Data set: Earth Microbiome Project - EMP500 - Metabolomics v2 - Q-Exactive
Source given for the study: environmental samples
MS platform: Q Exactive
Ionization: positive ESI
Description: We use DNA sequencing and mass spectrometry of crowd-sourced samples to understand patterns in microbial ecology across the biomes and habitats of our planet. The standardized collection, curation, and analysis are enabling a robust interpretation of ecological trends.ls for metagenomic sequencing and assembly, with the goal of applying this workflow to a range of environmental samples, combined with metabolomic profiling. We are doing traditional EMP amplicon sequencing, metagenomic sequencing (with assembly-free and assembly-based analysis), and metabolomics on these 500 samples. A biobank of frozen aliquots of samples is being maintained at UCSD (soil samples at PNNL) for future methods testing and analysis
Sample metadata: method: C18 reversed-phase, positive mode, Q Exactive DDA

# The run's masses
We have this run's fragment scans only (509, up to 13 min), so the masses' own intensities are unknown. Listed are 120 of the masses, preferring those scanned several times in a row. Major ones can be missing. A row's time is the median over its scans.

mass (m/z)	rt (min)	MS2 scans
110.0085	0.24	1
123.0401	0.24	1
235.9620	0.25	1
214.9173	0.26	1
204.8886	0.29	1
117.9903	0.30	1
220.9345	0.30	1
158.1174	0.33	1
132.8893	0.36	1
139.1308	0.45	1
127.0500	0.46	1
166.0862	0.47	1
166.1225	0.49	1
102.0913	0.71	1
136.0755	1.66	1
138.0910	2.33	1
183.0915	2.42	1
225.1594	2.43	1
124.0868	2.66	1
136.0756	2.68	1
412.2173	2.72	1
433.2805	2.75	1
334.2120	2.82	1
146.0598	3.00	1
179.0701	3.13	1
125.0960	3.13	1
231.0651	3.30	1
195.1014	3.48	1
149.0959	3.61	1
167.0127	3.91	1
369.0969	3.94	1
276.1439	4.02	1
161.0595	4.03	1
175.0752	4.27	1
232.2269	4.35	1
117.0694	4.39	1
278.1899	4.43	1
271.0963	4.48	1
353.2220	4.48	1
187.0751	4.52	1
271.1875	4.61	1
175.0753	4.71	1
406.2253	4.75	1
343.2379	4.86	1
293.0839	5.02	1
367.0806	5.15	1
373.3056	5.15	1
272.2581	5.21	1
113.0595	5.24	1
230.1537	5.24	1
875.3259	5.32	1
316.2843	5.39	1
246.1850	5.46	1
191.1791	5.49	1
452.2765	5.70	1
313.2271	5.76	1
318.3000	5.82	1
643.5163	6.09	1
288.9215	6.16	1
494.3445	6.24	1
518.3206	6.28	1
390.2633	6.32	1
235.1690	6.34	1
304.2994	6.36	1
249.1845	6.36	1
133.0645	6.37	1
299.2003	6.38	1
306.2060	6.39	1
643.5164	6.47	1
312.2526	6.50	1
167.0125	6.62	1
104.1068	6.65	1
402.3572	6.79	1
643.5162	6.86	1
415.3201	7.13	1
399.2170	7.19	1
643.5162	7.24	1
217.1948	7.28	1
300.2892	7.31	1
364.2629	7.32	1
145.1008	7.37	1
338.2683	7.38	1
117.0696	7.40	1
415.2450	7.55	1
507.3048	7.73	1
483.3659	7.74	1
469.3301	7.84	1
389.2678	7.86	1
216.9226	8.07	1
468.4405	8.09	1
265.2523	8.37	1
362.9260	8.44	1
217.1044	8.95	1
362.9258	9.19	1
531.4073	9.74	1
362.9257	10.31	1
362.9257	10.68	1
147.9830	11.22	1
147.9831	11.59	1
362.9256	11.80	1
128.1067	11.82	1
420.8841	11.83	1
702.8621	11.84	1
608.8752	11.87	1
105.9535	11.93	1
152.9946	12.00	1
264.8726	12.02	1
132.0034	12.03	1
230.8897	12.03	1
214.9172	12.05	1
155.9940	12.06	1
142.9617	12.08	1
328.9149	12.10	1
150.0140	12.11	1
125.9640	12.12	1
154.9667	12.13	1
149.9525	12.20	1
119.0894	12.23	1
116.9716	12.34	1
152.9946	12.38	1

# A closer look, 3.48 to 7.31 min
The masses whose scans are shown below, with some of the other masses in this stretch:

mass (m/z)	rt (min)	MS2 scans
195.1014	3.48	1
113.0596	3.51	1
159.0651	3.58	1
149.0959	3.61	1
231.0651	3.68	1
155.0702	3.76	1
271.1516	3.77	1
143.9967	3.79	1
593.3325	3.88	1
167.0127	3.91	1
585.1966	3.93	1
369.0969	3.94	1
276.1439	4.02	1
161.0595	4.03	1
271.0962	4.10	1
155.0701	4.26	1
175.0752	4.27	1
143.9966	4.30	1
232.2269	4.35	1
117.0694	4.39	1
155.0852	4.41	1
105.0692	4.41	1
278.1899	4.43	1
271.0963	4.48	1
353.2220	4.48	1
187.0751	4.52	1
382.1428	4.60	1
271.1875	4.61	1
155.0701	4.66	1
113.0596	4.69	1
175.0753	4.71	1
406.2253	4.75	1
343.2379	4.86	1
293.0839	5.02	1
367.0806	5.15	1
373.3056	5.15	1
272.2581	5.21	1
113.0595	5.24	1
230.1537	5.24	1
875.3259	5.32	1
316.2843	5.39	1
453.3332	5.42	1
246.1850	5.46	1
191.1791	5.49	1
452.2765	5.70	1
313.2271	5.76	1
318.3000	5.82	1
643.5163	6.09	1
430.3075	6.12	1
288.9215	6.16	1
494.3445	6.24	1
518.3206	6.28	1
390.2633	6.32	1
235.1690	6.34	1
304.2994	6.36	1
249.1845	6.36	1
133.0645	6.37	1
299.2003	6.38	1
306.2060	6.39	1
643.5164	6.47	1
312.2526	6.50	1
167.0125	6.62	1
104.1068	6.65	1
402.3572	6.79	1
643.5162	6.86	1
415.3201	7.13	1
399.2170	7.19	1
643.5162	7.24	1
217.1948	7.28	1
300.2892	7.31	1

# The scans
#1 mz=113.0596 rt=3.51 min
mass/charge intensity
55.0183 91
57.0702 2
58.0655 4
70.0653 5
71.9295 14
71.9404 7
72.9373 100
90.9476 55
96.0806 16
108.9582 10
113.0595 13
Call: Composition C6H9O2+; not identified further. A better scan would help confirm this. Much of the strong signal is not assigned to this ion.

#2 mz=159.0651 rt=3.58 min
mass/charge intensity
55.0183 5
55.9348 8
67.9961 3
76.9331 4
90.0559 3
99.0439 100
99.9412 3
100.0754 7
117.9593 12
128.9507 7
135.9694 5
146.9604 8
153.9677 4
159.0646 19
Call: Ion formula probably C7H11O4+. Estimated probability 0.72.
Assigned peaks: 55.0183 = C3H3O+ | 99.0439 = C5H7O2+ | 159.0646 = C7H11O4+ (precursor)
Ranked candidates for C7H10O4 [M+H]+: 2-acetyloxyprop-2-enyl acetate, C=C(COC(C)=O)OC(C)=O, p=7% | [(E)-3-acetyloxyprop-2-enyl] acetate, CC(=O)OC=CCOC(C)=O, p=6% | none of these, p=87%

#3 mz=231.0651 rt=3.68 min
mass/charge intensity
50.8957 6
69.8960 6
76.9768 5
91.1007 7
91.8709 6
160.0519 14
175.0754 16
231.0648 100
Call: Ion formula probably C13H11O4+.

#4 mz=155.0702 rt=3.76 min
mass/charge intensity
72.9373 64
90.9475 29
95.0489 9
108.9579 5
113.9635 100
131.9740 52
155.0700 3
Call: Composition C8H11O3+; not identified further. Much of the strong signal is not assigned to this ion.

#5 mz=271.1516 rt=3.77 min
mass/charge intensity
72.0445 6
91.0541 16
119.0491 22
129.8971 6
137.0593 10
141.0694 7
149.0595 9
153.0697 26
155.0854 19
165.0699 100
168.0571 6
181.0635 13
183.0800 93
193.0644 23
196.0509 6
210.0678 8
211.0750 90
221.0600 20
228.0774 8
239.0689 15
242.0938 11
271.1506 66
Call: Low-mass fragments fit 155.0854 C12H11+, 141.0694 C11H9+, 91.0541 C7H7+, 72.0445 C3H6NO+. Commonly read as 91.0541 (benzyl or tropylium), though other structures fit. No formula scored well. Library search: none.

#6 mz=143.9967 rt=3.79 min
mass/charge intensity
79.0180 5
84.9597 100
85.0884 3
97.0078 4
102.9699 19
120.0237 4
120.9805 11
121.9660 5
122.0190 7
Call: Likely inorganic or metal-containing ion. Estimated probability 0.80.

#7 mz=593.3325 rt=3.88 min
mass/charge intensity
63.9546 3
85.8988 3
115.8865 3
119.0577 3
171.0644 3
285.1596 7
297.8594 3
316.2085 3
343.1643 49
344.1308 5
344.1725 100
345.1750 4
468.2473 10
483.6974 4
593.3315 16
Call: C33H45N4O6+; most likely C33H44N4O6 as [M+H]+. No structure assigned. Estimated probability 0.72.
Assigned peaks: 285.1596 = C17H21N2O2+ | 343.1643 = C19H23N2O4+ | 344.1725 = C19H24N2O4+• | 468.2473 = C26H34N3O5+ | 593.3315 = C33H45N4O6+ (precursor)
Ranked candidates for C33H44N4O6 [M+H]+: CCC1=C(C)C(Cc2[nH]c(C=C3N=C(CC4NC(=O)C(C)C4CC)C(C)=C3CCC(=O)O)c(CCC(=O)O)c2C)NC1=O (in silico), p=16% | none of these, p=84%

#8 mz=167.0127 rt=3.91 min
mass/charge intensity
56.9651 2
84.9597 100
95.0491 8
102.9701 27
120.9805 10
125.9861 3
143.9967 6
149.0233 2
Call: Likely inorganic or metal-containing ion. Estimated probability 0.80.

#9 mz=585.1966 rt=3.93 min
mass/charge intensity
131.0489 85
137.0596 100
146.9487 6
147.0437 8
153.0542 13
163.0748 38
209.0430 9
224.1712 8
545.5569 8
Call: Ion formula probably C30H33O12+. Estimated probability 0.58.
Assigned peaks: 131.0489 = C9H7O+ | 137.0596 = C8H9O2+ | 147.0437 = C9H7O2+ | 153.0542 = C8H9O3+ | 163.0748 = C10H11O2+

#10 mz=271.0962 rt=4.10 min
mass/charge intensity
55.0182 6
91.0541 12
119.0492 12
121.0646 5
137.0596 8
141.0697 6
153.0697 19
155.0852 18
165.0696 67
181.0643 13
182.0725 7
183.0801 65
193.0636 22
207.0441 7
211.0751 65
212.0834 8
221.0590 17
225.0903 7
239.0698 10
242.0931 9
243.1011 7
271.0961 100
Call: Tentatively COc1cc(C=Cc2ccc(O)c(C=O)c2)ccc1O or a related isomer (C16H14O4, [M+H]+). Estimated probability 0.50.
Assigned peaks: 55.0182 = C3H3O+ | 91.0541 = C7H7+ | 119.0492 = C8H7O+ | 121.0646 = C8H9O+ | 137.0596 = C8H9O2+ | 141.0697 = C11H9+ | 153.0697 = C12H9+ | 155.0852 = C12H11+ | 165.0696 = C13H9+ | 181.0643 = C13H9O+ | 182.0725 = C13H10O+• | 183.0801 = C13H11O+ | 193.0636 = C14H9O+ | 211.0751 = C14H11O2+ | 212.0834 = C14H12O2+• | 221.0590 = C15H9O2+ | 225.0903 = C15H13O2+ | 239.0698 = C15H11O3+ | 242.0931 = C15H14O3+• | 243.1011 = C15H15O3+ | 271.0961 = C16H15O4+ (precursor)
Ranked candidates for C16H14O4 [M+H]+: COc1cc(C=Cc2ccc(O)c(C=O)c2)ccc1O, p=12% | COc1cc(C=Cc2ccc(O)cc2)cc(C=O)c1O (in silico), p=5% | none of these, p=83%

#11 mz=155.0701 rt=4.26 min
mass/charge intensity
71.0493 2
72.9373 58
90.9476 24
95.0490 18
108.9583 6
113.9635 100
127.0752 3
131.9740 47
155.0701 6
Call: Composition C8H11O3+; not identified further. Much of the strong signal is not assigned to this ion.

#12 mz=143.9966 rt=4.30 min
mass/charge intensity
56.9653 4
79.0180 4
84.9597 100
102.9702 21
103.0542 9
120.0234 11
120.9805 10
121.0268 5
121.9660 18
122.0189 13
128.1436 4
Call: Likely inorganic or metal-containing ion. Estimated probability 0.80.

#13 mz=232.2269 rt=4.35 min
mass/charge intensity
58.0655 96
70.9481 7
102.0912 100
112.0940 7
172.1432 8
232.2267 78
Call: C13H30NO2+; most likely C13H29NO2 as [M+H]+. No structure assigned. Estimated probability 0.89.
Assigned peaks: 58.0655 = C3H8N+ | 102.0912 = C5H12NO+ | 232.2267 = C13H30NO2+ (precursor)

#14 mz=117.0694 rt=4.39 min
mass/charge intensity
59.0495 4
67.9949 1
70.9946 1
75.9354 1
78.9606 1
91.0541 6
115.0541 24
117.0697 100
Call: Composition C9H9+; not identified further. A better scan would help confirm this.

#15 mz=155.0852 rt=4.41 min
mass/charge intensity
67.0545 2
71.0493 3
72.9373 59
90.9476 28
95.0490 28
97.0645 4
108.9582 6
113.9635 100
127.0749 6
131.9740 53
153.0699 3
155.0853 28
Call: No formula scored well. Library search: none.

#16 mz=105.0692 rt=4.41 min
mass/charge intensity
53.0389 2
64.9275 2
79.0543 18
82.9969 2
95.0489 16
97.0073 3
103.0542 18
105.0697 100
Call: Composition C8H9+; not identified further.

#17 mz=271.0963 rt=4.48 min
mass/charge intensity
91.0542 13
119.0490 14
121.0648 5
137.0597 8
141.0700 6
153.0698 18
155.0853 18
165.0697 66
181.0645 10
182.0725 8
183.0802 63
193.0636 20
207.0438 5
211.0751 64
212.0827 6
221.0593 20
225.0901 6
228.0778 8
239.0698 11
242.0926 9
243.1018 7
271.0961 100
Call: Tentatively COc1cc(C=Cc2ccc(O)c(C=O)c2)ccc1O or a related isomer (C16H14O4, [M+H]+). Estimated probability 0.50.
Assigned peaks: 91.0542 = C7H7+ | 119.0490 = C8H7O+ | 121.0648 = C8H9O+ | 137.0597 = C8H9O2+ | 141.0700 = C11H9+ | 153.0698 = C12H9+ | 155.0853 = C12H11+ | 165.0697 = C13H9+ | 181.0645 = C13H9O+ | 182.0725 = C13H10O+• | 183.0802 = C13H11O+ | 193.0636 = C14H9O+ | 211.0751 = C14H11O2+ | 221.0593 = C15H9O2+ | 225.0901 = C15H13O2+ | 228.0778 = C14H12O3+• | 239.0698 = C15H11O3+ | 242.0926 = C15H14O3+• | 243.1018 = C15H15O3+ | 271.0961 = C16H15O4+ (precursor)
Ranked candidates for C16H14O4 [M+H]+: COc1cc(C=Cc2ccc(O)c(C=O)c2)ccc1O, p=12% | COc1cc(C=Cc2ccc(O)cc2)cc(C=O)c1O (in silico), p=5% | none of these, p=83%

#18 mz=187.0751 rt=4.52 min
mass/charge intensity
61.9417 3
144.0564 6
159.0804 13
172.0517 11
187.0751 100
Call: C12H11O2+; most likely C12H10O2 as [M+H]+. No structure assigned. Estimated probability 0.84.
Assigned peaks: 144.0564 = C10H8O+• | 159.0804 = C11H11O+ | 172.0517 = C11H8O2+• | 187.0751 = C12H11O2+ (precursor)

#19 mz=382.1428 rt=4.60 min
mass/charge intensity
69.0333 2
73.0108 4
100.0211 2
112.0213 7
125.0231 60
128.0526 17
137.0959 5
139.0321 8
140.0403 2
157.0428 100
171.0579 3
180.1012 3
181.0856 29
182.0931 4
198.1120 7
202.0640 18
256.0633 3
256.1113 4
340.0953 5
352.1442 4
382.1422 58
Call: Tentatively CCCC(NC(=O)C1(C)CSC(C(C)=NO)=N1)c1cc(OC)cc(=O)o1 or a related isomer (C17H23N3O5S, [M+H]+). Estimated probability 0.52.
Assigned peaks: 73.0108 = C3H5S+ | 112.0213 = C5H6NS+ | 125.0231 = C6H5O3+ | 128.0526 = C6H10NS+ | 137.0959 = C9H13O+ | 139.0321 = C6H7N2S+ | 157.0428 = C6H9N2OS+ | 181.0856 = C10H13O3+ | 198.1120 = C10H16NO3+ | 340.0953 = C14H18N3O5S+ | 382.1422 = C17H24N3O5S+ (precursor)
Ranked candidates for C17H23N3O5S [M+H]+: CCCC(NC(=O)C1(C)CSC(C(C)=NO)=N1)c1cc(OC)cc(=O)o1, p=37% | CCCC(NC(=O)C1CSC(C(C)=NOC)=N1)c1cc(OC)cc(=O)o1, p=3% | none of these, p=60%

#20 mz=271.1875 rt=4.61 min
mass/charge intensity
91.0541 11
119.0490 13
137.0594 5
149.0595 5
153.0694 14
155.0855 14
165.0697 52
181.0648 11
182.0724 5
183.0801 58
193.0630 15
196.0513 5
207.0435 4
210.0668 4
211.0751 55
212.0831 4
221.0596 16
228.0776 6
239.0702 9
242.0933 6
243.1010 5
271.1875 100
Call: Ion formula probably C13H28NaO4+. Another ion of the same compound would help confirm this. Much of the strong signal is not assigned to this ion.

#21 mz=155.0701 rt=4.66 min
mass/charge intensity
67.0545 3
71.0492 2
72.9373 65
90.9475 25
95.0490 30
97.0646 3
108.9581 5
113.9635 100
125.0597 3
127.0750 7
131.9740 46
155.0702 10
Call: Composition C8H11O3+; not identified further. Much of the strong signal is not assigned to this ion.

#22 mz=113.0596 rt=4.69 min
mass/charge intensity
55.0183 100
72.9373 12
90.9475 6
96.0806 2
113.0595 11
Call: C6H9O2+; most likely C6H8O2 as [M+H]+. No structure assigned. A better scan would help confirm this. Estimated probability 0.91.
Assigned peaks: 55.0183 = C3H3O+ | 113.0595 = C6H9O2+ (precursor)
Ranked candidates for C6H8O2 [M+H]+: 2-(Methoxymethyl)furan, COCc1ccco1, p=15% | 4-methoxy-4H-pyran, COC1C=COC=C1, p=4% | 3-methoxy-2-methylfuran, COc1ccoc1C, p=3% | none of these, p=78%

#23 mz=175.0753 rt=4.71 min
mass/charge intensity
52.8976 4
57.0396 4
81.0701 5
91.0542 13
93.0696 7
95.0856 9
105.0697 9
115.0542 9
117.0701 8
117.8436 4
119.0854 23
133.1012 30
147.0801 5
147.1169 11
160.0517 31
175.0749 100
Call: Composition C11H11O2+; not identified further. A better scan would help confirm this. Estimated probability 0.97.
Assigned peaks: 91.0542 = C7H7+ | 93.0696 = C7H9+ | 105.0697 = C8H9+ | 115.0542 = C9H7+ | 117.0701 = C9H9+ | 119.0854 = C9H11+ | 147.0801 = C10H11O+ | 160.0517 = C10H8O2+• | 175.0749 = C11H11O2+ (precursor)

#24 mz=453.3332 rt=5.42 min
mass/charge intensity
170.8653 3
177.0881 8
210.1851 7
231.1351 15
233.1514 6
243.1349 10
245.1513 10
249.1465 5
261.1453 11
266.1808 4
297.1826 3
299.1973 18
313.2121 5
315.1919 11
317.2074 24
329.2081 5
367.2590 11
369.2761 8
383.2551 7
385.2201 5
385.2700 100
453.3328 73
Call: Losses from the precursor: C5H8 to 385.2700. Ranked ion formulas (unconfirmed): C28H46NaO3+ 0.08. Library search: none.

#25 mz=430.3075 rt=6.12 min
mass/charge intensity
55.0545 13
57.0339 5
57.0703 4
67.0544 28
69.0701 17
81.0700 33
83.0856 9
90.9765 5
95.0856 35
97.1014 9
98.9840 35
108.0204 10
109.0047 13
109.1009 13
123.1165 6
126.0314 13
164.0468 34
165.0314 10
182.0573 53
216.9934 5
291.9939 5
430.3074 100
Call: Low-mass fragments fit 123.1165 C9H15+, 109.1009 C8H13+, 97.1014 C7H13+, 95.0856 C7H11+, 83.0856 C6H11+, 81.0700 C6H9+, 69.0701 C5H9+, 67.0544 C5H7+, 57.0703 C4H9+, 55.0545 C4H7+. Ranked ion formulas (unconfirmed): C23H45NO4P+ 0.34. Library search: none.

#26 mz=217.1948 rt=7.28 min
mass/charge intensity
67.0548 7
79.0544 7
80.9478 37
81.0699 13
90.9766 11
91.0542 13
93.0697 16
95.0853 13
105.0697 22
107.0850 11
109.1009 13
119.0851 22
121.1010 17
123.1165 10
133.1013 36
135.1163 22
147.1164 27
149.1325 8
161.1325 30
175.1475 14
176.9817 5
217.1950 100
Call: Composition C16H25+; not identified further. Estimated probability 1.00.
Assigned peaks: 67.0548 = C5H7+ | 79.0544 = C6H7+ | 81.0699 = C6H9+ | 91.0542 = C7H7+ | 93.0697 = C7H9+ | 95.0853 = C7H11+ | 105.0697 = C8H9+ | 107.0850 = C8H11+ | 109.1009 = C8H13+ | 119.0851 = C9H11+ | 121.1010 = C9H13+ | 123.1165 = C9H15+ | 133.1013 = C10H13+ | 135.1163 = C10H15+ | 147.1164 = C11H15+ | 149.1325 = C11H17+ | 161.1325 = C12H17+ | 175.1475 = C13H19+ | 217.1950 = C16H25+ (precursor)

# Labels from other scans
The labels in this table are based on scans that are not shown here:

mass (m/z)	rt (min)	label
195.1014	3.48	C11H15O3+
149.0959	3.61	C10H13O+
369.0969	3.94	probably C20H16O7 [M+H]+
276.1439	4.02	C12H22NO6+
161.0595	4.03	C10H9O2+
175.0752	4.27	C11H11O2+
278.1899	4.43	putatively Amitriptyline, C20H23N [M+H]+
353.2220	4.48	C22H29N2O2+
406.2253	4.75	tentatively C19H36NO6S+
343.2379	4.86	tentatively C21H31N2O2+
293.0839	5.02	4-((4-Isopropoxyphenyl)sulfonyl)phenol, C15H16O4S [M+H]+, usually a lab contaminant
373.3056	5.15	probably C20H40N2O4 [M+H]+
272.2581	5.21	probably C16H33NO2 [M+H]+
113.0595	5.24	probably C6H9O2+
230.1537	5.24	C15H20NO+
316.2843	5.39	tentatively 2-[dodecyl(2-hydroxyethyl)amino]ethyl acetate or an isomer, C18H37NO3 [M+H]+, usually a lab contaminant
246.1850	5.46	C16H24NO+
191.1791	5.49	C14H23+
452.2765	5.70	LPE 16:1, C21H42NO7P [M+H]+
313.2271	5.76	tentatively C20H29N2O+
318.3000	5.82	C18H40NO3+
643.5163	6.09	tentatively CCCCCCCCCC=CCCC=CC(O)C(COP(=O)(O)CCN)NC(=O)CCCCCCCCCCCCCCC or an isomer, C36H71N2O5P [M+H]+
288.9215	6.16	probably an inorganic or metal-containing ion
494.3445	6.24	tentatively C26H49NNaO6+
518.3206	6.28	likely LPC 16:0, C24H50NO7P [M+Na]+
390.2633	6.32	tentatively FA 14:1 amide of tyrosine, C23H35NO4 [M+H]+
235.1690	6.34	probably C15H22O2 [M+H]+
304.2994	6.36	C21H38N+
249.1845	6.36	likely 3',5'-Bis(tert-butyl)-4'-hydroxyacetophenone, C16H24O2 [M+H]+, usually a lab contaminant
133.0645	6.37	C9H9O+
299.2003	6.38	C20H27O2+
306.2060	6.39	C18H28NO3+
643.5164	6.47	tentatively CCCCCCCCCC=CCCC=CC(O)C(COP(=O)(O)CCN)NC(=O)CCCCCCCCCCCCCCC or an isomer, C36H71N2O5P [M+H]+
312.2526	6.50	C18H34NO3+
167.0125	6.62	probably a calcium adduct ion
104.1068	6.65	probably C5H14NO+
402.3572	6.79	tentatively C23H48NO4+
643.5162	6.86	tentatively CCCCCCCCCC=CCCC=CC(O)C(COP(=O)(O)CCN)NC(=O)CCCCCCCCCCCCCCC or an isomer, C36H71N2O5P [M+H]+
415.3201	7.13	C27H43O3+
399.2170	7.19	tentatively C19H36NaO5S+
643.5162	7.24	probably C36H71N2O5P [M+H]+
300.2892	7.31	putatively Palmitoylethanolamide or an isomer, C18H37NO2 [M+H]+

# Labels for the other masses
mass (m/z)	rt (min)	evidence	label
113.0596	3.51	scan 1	probably C6H9O2+ (the spectrum may be mixed)
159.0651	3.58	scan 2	tentatively C7H11O4+
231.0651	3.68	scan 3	tentatively C13H11O4+
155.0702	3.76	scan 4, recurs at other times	probably C8H11O3+ (the spectrum may be mixed) (perhaps background, or a peak's tail)
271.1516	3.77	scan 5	unknown
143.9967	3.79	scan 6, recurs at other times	probably an inorganic or metal-containing ion (perhaps background, or a peak's tail)
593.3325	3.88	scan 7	probably C33H44N4O6 [M+H]+
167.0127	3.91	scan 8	probably an inorganic or metal-containing ion
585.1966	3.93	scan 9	tentatively C30H33O12+
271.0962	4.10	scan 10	tentatively COc1cc(C=Cc2ccc(O)c(C=O)c2)ccc1O or an isomer, C16H14O4 [M+H]+
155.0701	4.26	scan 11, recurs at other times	probably C8H11O3+ (the spectrum may be mixed) (perhaps background, or a peak's tail)
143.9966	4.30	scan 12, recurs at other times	probably an inorganic or metal-containing ion (perhaps background, or a peak's tail)
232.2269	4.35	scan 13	probably C13H29NO2 [M+H]+
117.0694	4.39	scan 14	probably C9H9+
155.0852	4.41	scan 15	unknown
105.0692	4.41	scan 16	probably C8H9+
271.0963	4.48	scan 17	tentatively COc1cc(C=Cc2ccc(O)c(C=O)c2)ccc1O or an isomer, C16H14O4 [M+H]+
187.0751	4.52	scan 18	probably C12H10O2 [M+H]+
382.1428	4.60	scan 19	tentatively CCCC(NC(=O)C1(C)CSC(C(C)=NO)=N1)c1cc(OC)cc(=O)o1 or an isomer, C17H23N3O5S [M+H]+
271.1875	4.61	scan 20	tentatively C13H28NaO4+ (the spectrum may be mixed)
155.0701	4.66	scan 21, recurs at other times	probably C8H11O3+ (the spectrum may be mixed) (perhaps background, or a peak's tail)
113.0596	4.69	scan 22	probably C6H8O2 [M+H]+
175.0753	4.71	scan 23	probably C11H11O2+
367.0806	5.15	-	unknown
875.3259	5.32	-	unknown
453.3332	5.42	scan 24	unknown
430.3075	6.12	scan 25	unknown
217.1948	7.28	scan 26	C16H25+